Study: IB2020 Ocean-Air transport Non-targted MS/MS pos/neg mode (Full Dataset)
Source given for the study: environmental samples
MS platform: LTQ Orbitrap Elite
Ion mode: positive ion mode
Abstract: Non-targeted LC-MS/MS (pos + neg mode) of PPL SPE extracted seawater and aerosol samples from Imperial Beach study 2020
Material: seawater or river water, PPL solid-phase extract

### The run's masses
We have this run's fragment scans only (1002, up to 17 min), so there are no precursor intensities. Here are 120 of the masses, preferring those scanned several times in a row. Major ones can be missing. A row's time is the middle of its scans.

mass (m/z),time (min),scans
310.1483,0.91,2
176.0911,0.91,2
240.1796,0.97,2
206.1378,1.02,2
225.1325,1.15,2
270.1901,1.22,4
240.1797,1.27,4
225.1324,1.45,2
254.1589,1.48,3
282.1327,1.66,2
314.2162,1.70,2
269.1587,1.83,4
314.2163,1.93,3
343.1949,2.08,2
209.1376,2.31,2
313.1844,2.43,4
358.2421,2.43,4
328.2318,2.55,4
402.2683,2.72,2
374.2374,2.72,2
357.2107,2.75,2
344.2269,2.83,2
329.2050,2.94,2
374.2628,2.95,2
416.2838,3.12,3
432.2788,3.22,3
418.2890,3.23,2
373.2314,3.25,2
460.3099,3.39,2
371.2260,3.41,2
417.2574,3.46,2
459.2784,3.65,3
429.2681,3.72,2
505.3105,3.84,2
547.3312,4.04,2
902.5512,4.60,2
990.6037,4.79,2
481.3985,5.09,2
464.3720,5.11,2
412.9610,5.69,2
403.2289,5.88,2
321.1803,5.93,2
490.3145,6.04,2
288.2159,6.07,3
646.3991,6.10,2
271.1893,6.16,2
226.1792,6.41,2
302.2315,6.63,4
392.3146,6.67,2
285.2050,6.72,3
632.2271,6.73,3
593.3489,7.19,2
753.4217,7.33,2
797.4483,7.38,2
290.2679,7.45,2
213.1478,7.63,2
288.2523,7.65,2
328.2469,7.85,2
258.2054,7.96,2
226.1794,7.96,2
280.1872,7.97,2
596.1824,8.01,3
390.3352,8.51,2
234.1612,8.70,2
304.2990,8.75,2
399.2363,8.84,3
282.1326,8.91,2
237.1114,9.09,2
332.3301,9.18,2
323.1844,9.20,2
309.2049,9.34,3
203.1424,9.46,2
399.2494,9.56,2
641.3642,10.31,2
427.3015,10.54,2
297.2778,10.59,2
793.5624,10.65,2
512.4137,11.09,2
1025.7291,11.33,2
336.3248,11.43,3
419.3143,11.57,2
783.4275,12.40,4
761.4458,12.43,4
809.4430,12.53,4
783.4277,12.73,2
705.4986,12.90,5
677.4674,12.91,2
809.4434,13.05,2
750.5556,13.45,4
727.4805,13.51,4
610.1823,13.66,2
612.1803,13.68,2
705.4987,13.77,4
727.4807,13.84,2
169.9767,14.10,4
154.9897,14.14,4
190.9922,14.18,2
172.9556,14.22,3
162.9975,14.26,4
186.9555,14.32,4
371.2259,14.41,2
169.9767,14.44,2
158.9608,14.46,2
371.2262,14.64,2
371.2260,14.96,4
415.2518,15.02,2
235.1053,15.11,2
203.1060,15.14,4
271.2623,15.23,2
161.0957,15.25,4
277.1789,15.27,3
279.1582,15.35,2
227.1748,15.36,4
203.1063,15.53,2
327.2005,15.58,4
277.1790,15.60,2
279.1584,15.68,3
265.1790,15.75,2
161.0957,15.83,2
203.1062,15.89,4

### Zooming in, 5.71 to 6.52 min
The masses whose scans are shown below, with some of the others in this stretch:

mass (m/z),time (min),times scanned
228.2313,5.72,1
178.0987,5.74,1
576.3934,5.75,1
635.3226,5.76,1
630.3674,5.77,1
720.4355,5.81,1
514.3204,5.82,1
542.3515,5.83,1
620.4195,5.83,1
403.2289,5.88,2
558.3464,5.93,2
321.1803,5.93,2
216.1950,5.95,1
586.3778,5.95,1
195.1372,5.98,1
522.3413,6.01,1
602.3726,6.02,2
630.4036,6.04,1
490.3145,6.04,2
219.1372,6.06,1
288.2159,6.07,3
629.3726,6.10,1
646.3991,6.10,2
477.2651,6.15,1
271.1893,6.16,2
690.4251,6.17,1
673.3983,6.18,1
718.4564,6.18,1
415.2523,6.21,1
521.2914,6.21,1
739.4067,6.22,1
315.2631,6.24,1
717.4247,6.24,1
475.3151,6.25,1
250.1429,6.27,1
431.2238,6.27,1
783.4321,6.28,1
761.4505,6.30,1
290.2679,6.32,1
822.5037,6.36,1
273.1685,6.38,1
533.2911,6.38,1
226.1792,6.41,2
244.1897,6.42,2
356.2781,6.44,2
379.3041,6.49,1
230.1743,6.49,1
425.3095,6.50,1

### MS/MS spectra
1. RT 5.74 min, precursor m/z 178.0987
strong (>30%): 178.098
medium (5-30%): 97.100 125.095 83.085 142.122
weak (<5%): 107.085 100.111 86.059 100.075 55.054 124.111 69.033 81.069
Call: Tentatively 8-chlorooctanamide, NC(=O)CCCCCCCCl (C8H16ClNO, [M+H]+). Class: Fatty Acyls.
Chance of each structure for C8H16ClNO [M+H]+: 8-chlorooctanamide, NC(=O)CCCCCCCCl: 64%; not listed: 36%
Fragment ions: 55.054 C4H7+; 69.033 C4H5O+; 83.085 C6H11+ (C2H6ClNO lost); 86.059 C4H8NO+ (C4H9Cl lost); 97.100 C7H13+ (CH4ClNO lost); 100.075 C5H10NO+ (C3H7Cl lost); 100.111 C6H14N+ (C2H3ClO lost); 124.111 C8H14N+; 142.122 C8H16NO+ (HCl lost); 178.098 C8H17ClNO+ precursor

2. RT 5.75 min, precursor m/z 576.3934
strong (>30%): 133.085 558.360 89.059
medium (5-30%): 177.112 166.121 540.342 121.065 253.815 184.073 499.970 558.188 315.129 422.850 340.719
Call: Tentative composition C26H58NO12+. Class: Organooxygen compounds. A better scan would help confirm this.
Fragment ions: 89.059 C4H9O2+; 121.065 C8H9O+; 133.085 C6H13O3+; 166.121 C10H16NO+

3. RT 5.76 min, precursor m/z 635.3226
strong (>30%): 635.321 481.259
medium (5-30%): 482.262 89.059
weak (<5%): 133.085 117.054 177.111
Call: Fragments with one fitting formula: 133.085 C6H13O3+, 89.059 C4H9O2+. No confident formula. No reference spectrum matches.

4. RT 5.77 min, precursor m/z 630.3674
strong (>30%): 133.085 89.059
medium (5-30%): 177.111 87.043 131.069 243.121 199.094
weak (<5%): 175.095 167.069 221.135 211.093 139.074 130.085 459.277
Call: Tentative composition C28H56NO14+.
Fragment ions: 87.043 C4H7O2+; 89.059 C4H9O2+; 131.069 C6H11O3+; 133.085 C6H13O3+; 167.069 C9H11O3+; 175.095 C8H15O4+; 177.111 C8H17O4+; 199.094 C10H15O4+; 243.121 C12H19O5+

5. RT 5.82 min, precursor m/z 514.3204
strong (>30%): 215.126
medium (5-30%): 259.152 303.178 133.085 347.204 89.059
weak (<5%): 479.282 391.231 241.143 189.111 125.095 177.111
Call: C23H48NO11+; most likely C23H44O11 as [M+NH4]+. No structure assigned.
Chance of each structure for C23H44O11 [M+NH4]+: O=C(O)CCCCCCCC(=O)OCCOCCOCCOCCOCCOCCOCCO (in silico): 15%; O=C(CCCCCCCC(=O)OCCOCCOCCOCCO)OCCOCCOCCO (in silico): 7%; not listed: 78%
Fragment ions: 89.059 C4H9O2+; 133.085 C6H13O3+; 215.126 C11H19O4+; 259.152 C13H23O5+

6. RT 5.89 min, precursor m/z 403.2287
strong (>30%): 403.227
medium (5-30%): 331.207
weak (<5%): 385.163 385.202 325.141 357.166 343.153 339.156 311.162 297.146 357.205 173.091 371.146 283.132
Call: Ion formula C18H36NaO8+; adduct and structure open. A better scan would help confirm this.
Fragment ions: 331.207 C15H32NaO6+ (C3H4O2 lost); 403.227 C18H36NaO8+ precursor

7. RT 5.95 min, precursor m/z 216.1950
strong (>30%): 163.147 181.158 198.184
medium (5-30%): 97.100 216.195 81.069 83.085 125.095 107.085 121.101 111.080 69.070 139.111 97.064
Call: Ion formula C12H26NO2+; adduct and structure open.
Fragment ions: 69.070 C5H9+; 81.069 C6H9+; 83.085 C6H11+; 97.064 C6H9O+; 97.100 C7H13+; 107.085 C8H11+; 111.080 C7H11O+; 121.101 C9H13+; 139.111 C9H15O+; 163.147 C12H19+ (2 H2O + NH3 lost); 181.158 C12H21O+ (H2O + NH3 lost); 198.184 C12H24NO+ (H2O lost); 216.195 C12H26NO2+ precursor

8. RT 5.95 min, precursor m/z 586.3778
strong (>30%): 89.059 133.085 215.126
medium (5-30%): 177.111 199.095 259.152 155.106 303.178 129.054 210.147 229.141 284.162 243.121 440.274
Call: Tentative composition C27H56NO12+.
Fragment ions: 89.059 C4H9O2+; 129.054 C6H9O3+; 133.085 C6H13O3+; 155.106 C9H15O2+; 177.111 C8H17O4+; 199.095 C10H15O4+; 210.147 C12H20NO2+; 215.126 C11H19O4+; 229.141 C12H21O4+; 243.121 C12H19O5+; 259.152 C13H23O5+; 284.162 C18H22NO2+; 303.178 C15H27O6+

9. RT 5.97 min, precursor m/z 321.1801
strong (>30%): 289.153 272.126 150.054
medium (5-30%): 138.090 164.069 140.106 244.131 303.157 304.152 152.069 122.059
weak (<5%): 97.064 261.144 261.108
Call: Ion formula C17H25N2O4+; adduct and structure open.
Fragment ions: 97.064 C6H9O+; 122.059 C7H8NO+; 138.090 C8H12NO+; 140.106 C8H14NO+; 150.054 C8H8NO2+; 152.069 C8H10NO2+; 164.069 C9H10NO2+; 244.131 C15H18NO2+ (C2H7NO2 lost); 272.126 C16H18NO3+; 289.153 C16H21N2O3+ (CH4O lost); 304.152 C17H22NO4+ (NH3 lost)

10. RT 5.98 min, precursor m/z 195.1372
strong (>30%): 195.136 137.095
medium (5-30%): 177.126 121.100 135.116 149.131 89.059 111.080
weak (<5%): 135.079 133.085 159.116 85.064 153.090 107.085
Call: Ion formula C12H19O2+; adduct and structure open.
Fragment ions: 85.064 C5H9O+; 111.080 C7H11O+ (C5H8O lost); 121.100 C9H13+ (C3H6O2 lost); 135.079 C9H11O+ (C3H8O lost); 135.116 C10H15+ (C2H4O2 lost); 137.095 C9H13O+ (C3H6O lost); 149.131 C11H17+ (CH2O2 lost); 153.090 C9H13O2+ (C3H6 lost); 159.116 C12H15+ (2 H2O lost); 177.126 C12H17O+ (H2O lost); 195.136 C12H19O2+ precursor

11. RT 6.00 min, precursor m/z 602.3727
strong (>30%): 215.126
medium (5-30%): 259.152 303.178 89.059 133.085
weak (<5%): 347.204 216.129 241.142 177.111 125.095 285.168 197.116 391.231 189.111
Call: C27H56NO13+; most likely C27H52O13 as [M+NH4]+. No structure assigned.
Chance of each structure for C27H52O13 [M+NH4]+: O=C(O)CCCCCCCC(=O)OCCOCCOCCOCCOCCOCCOCCOCCOCCO (in silico): 15%; O=C(CCCCCCCC(=O)OCCOCCOCCOCCOCCO)OCCOCCOCCOCCO (in silico): 7%; not listed: 78%
Fragment ions: 89.059 C4H9O2+; 133.085 C6H13O3+; 215.126 C11H19O4+; 259.152 C13H23O5+; 303.178 C15H27O6+

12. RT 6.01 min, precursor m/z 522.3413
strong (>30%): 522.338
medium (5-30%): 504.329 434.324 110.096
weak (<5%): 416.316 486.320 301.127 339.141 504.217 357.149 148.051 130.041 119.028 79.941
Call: C29H48NO7+ fits the precursor's mass; [M+H]+ of C29H47NO7. Structure not assigned.
Fragment ions: 110.096 C7H12N+; 301.127 C14H21O7+; 339.141 C17H23O7+; 434.324 C26H44NO4+ (C3H4O3 lost); 504.329 C29H46NO6+ (H2O lost); 522.338 C29H48NO7+ precursor

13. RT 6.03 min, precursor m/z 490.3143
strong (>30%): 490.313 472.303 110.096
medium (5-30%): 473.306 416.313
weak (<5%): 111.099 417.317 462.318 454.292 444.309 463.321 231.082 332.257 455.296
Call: Tentative composition C28H44NO6+.
Chance of each structure for C28H43NO6 [M+H]+: Borrelidin, CC1CC(C)CC(C)C(O)C(C#N)=CC=CCC(C2CCCC2C(=O)O)OC(=O)CC(O)C(C)C1: 18%; not listed: 82%
Fragment ions: 110.096 C7H12N+; 416.313 C26H42NO3+ (C2H2O3 lost); 462.318 C27H44NO5+ (CO lost); 472.303 C28H42NO5+ (H2O lost); 490.313 C28H44NO6+ precursor

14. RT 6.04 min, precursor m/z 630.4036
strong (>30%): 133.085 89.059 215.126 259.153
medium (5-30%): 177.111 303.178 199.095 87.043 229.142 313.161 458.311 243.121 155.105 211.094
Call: C29H60NO13+; most likely C29H56O13 as [M+NH4]+. No structure assigned. A better scan would help confirm this.
Fragment ions: 87.043 C4H7O2+; 89.059 C4H9O2+; 133.085 C6H13O3+; 155.105 C9H15O2+; 177.111 C8H17O4+; 199.095 C10H15O4+; 211.094 C11H15O4+; 215.126 C11H19O4+; 229.142 C12H21O4+; 243.121 C12H19O5+; 259.153 C13H23O5+; 303.178 C15H27O6+

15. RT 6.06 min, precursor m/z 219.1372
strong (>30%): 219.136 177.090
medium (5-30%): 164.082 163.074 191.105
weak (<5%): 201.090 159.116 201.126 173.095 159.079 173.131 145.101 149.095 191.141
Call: Ion formula C14H19O2+; adduct and structure open.
Fragment ions: 163.074 C10H11O2+ (C4H8 lost); 164.082 C10H12O2+•; 177.090 C11H13O2+ (C3H6 lost); 191.105 C12H15O2+ (C2H4 lost); 219.136 C14H19O2+ precursor

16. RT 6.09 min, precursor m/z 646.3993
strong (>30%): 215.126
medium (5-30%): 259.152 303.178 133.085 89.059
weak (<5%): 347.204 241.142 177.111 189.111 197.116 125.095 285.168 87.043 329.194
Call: C29H60NO14+; most likely C29H56O14 as [M+NH4]+. No structure assigned.
Chance of each structure for C29H56O14 [M+NH4]+: O=C(O)CCCCCCCC(=O)OCCOCCOCCOCCOCCOCCOCCOCCOCCOCCO (in silico): 16%; not listed: 84%
Fragment ions: 89.059 C4H9O2+; 133.085 C6H13O3+; 215.126 C11H19O4+; 259.152 C13H23O5+; 303.178 C15H27O6+; 347.204 C17H31O7+

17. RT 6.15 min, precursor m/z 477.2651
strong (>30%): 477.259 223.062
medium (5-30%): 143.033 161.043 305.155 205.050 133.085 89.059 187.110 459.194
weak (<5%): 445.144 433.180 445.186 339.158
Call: Fragments with one fitting formula: 161.043 C6H9O5+, 143.033 C6H7O4+, 133.085 C6H13O3+, 89.059 C4H9O2+. No confident formula. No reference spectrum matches.

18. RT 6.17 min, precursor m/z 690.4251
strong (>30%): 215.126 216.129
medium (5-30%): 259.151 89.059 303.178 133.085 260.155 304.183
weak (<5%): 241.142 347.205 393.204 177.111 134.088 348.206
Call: C31H64NO15+; most likely C31H60O15 as [M+NH4]+. No structure assigned.
Chance of each structure for C31H60O15 [M+NH4]+: O=C(O)CCCCCCCC(=O)OCCOCCOCCOCCOCCOCCOCCOCCOCCOCCOCCO (in silico): 19%; not listed: 81%
Fragment ions: 89.059 C4H9O2+; 133.085 C6H13O3+; 215.126 C11H19O4+; 259.151 C13H23O5+; 303.178 C15H27O6+

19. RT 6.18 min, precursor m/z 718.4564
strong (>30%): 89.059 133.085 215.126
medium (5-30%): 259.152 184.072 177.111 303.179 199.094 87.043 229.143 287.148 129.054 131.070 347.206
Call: C33H68NO15+; most likely C33H64O15 as [M+NH4]+. No structure assigned.
Fragment ions: 87.043 C4H7O2+; 89.059 C4H9O2+; 129.054 C6H9O3+; 131.070 C6H11O3+; 133.085 C6H13O3+; 177.111 C8H17O4+; 215.126 C11H19O4+; 259.152 C13H23O5+; 303.179 C15H27O6+

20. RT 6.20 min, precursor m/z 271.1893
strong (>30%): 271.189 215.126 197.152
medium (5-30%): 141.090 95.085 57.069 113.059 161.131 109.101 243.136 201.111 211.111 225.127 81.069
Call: C15H27O4+; most likely C15H26O4 as [M+H]+. No structure assigned.
Fragment ions: 57.069 C4H9+; 81.069 C6H9+; 95.085 C7H11+; 109.101 C8H13+; 113.059 C6H9O2+; 141.090 C8H13O2+; 161.131 C12H17+; 197.152 C12H21O2+ (C3H6O2 lost); 201.111 C10H17O4+ (C5H10 lost); 215.126 C11H19O4+ (C4H8 lost); 271.189 C15H27O4+ precursor

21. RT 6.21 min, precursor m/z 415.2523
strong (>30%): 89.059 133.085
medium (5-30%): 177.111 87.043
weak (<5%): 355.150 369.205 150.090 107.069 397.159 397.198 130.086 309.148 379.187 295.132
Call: Tentatively Nonaethylene glycol, OCCOCCOCCOCCOCCOCCOCCOCCOCCO (C18H38O10, [M+H]+). Class: Organooxygen compounds.
Chance of each structure for C18H38O10 [M+H]+: Nonaethylene glycol, OCCOCCOCCOCCOCCOCCOCCOCCOCCO: 57%; not listed: 43%
Fragment ions: 87.043 C4H7O2+; 89.059 C4H9O2+; 133.085 C6H13O3+; 177.111 C8H17O4+

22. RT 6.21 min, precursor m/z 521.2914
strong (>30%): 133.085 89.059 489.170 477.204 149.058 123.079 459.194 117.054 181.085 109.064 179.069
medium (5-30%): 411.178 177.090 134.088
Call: C23H46NaO11+; most likely C23H46O11 as [M+Na]+. No structure assigned. This ion alone may not settle the call.
Fragment ions: 89.059 C4H9O2+; 109.064 C7H9O+; 117.054 C5H9O3+; 123.079 C8H11O+; 133.085 C6H13O3+; 149.058 C9H9O2+; 177.090 C11H13O2+; 179.069 C10H11O3+; 181.085 C10H13O3+

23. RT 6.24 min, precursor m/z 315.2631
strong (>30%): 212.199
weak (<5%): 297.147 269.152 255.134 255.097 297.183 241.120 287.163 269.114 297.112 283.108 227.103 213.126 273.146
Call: [M+H]+ of C17H34N2O3, probably 2-[3-(decanoylamino)propyl-dimethylazaniumyl]acetate, CCCCCCCCCC(=O)NCCC[N+](C)(C)CC(=O)[O-].
Chance of each structure for C17H34N2O3 [M+H]+: 2-[3-(decanoylamino)propyl-dimethylazaniumyl]acetate, CCCCCCCCCC(=O)NCCC[N+](C)(C)CC(=O)[O-]: 72%; not listed: 28%
Fragment ions: 212.199 C13H26NO+ (piece *CCCNC(=O)CCCCCCCCC)

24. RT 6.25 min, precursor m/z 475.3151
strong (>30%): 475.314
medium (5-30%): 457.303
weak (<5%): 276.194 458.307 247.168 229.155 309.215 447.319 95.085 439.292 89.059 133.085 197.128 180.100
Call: Ion formula C27H43N2O5+; adduct and structure open.
Fragment ions: 95.085 C7H11+; 180.100 C10H14NO2+; 197.128 C10H17N2O2+; 247.168 C16H23O2+; 276.194 C17H26NO2+; 309.215 C17H29N2O3+; 439.292 C27H39N2O3+ (2 H2O lost); 447.319 C26H43N2O4+ (CO lost); 457.303 C27H41N2O4+ (H2O lost); 475.314 C27H43N2O5+ precursor

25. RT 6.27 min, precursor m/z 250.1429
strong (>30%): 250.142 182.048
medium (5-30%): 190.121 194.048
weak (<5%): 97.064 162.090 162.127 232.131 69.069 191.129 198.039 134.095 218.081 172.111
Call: Ion formula C14H20NO3+; adduct and structure open.

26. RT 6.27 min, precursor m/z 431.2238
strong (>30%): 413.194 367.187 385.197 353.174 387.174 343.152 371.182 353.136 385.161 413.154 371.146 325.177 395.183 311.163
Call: Tentative composition C19H36NaO9+. This ion alone may not settle the call.

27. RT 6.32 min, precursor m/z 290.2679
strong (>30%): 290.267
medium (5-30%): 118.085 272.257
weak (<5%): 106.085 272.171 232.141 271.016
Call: C16H36NO3+; most likely C16H35NO3 as [M+H]+. No structure assigned.
Fragment ions: 106.085 C4H12NO2+; 118.085 C5H12NO2+; 272.257 C16H34NO2+ (H2O lost); 290.267 C16H36NO3+ precursor

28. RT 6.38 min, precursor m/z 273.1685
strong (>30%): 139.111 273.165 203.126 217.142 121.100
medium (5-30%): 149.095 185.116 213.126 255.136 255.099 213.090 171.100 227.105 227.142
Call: Formula candidates: C14H25O5+ 0.71. Top candidate: [M+H]+ of C14H24O5. Assuming C14H25O5+: assigned product ions: 217.142 C11H21O4+, 203.126 C10H19O4+, 185.116 C10H17O3+, 171.100 C9H15O3+, 149.095 C10H13O+, 139.111 C9H15O+, 121.100 C9H13+. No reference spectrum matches. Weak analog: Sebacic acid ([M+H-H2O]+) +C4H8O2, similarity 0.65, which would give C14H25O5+.

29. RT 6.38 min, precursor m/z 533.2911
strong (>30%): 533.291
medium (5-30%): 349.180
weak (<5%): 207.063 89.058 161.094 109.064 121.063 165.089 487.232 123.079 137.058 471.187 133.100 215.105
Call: C24H46NaO11+; most likely C24H46O11 as [M+Na]+. No structure assigned. This ion alone may not settle the call.
Fragment ions: 89.058 C4H9O2+; 109.064 C7H9O+; 121.063 C8H9O+; 123.079 C8H11O+; 133.100 C10H13+; 137.058 C8H9O2+; 161.094 C11H13O+; 165.089 C10H13O2+; 207.063 C11H11O4+; 215.105 C14H15O2+; 349.180 C14H30NaO8+; 533.291 C24H46NaO11+ precursor

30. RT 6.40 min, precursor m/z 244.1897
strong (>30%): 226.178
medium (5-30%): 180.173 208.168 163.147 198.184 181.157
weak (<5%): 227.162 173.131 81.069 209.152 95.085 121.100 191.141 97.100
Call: C13H26NO3+; most likely C13H25NO3 as [M+H]+. No structure assigned. Class: Fatty Acyls.
Chance of each structure for C13H25NO3 [M+H]+: 13-amino-13-oxotridecanoic acid, NC(=O)CCCCCCCCCCCC(=O)O (in silico): 21%; not listed: 79%
Fragment ions: 163.147 C12H19+; 180.173 C12H22N+ (CH2O2 + H2O lost); 181.157 C12H21O+ (CH5NO2 lost); 198.184 C12H24NO+ (CH2O2 lost); 208.168 C13H22NO+ (2 H2O lost); 226.178 C13H24NO2+ (H2O lost); 227.162 C13H23O3+ (NH3 lost)

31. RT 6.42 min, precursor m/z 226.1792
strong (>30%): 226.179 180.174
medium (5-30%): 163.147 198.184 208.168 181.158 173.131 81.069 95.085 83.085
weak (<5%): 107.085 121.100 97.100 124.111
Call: Comes out with scan 30, and together they fit one molecule, C13H25NO3, as [M+H]+ there and [M+H-H2O]+ here. That would make the ion C13H24NO2+.
Fragment ions: 81.069 C6H9+; 83.085 C6H11+; 95.085 C7H11+; 97.100 C7H13+; 107.085 C8H11+; 121.100 C9H13+; 124.111 C8H14N+; 163.147 C12H19+ (CH5NO2 lost); 173.131 C13H17+ (2 H2O + NH3 lost); 180.174 C12H22N+ (CH2O2 lost); 181.158 C12H21O+ (CH3NO lost); 198.184 C12H24NO+ (CO lost); 208.168 C13H22NO+ (H2O lost); 226.179 C13H24NO2+ precursor

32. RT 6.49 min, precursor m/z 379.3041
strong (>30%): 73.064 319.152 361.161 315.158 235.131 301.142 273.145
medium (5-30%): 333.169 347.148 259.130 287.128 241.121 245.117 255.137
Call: Tentative composition C20H43O6+. The call may need more than this one scan.

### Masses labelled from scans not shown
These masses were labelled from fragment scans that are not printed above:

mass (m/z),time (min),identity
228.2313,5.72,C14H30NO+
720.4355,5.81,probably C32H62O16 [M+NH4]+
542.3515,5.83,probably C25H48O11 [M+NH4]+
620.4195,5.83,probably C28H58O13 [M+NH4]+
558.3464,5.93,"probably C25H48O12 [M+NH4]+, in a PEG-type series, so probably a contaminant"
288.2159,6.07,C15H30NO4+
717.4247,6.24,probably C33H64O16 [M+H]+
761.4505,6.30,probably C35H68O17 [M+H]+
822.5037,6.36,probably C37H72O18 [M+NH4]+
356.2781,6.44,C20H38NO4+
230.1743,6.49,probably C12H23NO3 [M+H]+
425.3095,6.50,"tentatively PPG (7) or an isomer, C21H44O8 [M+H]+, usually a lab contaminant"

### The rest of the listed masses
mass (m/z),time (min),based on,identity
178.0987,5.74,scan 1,"tentatively 8-chlorooctanamide, C8H16ClNO [M+H]+"
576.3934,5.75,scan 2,tentatively C26H58NO12+
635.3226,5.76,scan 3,unknown
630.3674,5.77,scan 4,tentatively C28H56NO14+
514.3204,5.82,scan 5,"probably C23H44O11 [M+NH4]+, in a PEG-type series, so probably a contaminant"
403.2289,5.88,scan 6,probably C18H36NaO8+
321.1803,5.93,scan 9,C17H25N2O4+
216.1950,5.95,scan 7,C12H26NO2+
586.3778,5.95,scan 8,tentatively C27H56NO12+
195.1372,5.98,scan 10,C12H19O2+
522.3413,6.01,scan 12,probably C29H47NO7 [M+H]+
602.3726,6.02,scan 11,"probably C27H52O13 [M+NH4]+, in a PEG-type series, so probably a contaminant"
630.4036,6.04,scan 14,probably C29H56O13 [M+NH4]+
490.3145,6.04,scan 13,tentatively C28H44NO6+
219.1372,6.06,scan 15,C14H19O2+
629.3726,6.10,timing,"probably [M+H]+ of the molecule that gives 646.3991 (C29H56O14), in a PEG-type series, so probably a contaminant"
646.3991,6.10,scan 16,"probably C29H56O14 [M+NH4]+, in a PEG-type series, so probably a contaminant"
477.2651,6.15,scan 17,unknown
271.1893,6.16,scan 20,probably C15H26O4 [M+H]+
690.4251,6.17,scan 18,"probably C31H60O15 [M+NH4]+, in a PEG-type series, so probably a contaminant"
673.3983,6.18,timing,"probably [M+H]+ of the molecule that gives 690.4251 (C31H60O15), in a PEG-type series, so probably a contaminant"
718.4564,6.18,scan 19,probably C33H64O15 [M+NH4]+
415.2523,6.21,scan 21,"tentatively Nonaethylene glycol, C18H38O10 [M+H]+, usually a lab contaminant"
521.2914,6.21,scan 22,probably C23H46O11 [M+Na]+
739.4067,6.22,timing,probably [M+Na]+ of the molecule that gives 717.4247 (C33H64O16)
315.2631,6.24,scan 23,"likely 2-[3-(decanoylamino)propyl-dimethylazaniumyl]acetate, C17H34N2O3 [M+H]+, usually a lab contaminant"
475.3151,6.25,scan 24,C27H43N2O5+
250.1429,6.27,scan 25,probably C14H20NO3+
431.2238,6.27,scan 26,tentatively C19H36NaO9+
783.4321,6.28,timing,probably [M+Na]+ of the molecule that gives 761.4505 (C35H68O17)
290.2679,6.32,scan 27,probably C16H35NO3 [M+H]+
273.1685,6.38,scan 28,unknown
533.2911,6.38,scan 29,probably C24H46O11 [M+Na]+
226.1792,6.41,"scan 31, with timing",probably [M+H-H2O]+ of the molecule that gives 244.1897 (C13H25NO3)
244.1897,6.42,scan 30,probably C13H25NO3 [M+H]+
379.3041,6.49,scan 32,tentatively C20H43O6+

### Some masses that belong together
- At 6.10 min, 2 masses probably come from one molecule, C29H56O14, in a PEG-type series, so probably a contaminant: 646.3991 [M+NH4]+ and 629.3726 [M+H]+.
- At 6.17 min, 2 masses probably come from one molecule, C31H60O15, in a PEG-type series, so probably a contaminant: 690.4251 [M+NH4]+ and 673.3983 [M+H]+.
- At 6.24 min, 2 masses probably come from one molecule, C33H64O16: 717.4247 [M+H]+ and 739.4067 [M+Na]+.
- At 6.30 min, 2 masses probably come from one molecule, C35H68O17: 761.4505 [M+H]+ and 783.4321 [M+Na]+.
- At 6.42 min, 2 masses probably come from one molecule, C13H25NO3: 244.1897 [M+H]+ and 226.1792 [M+H-H2O]+.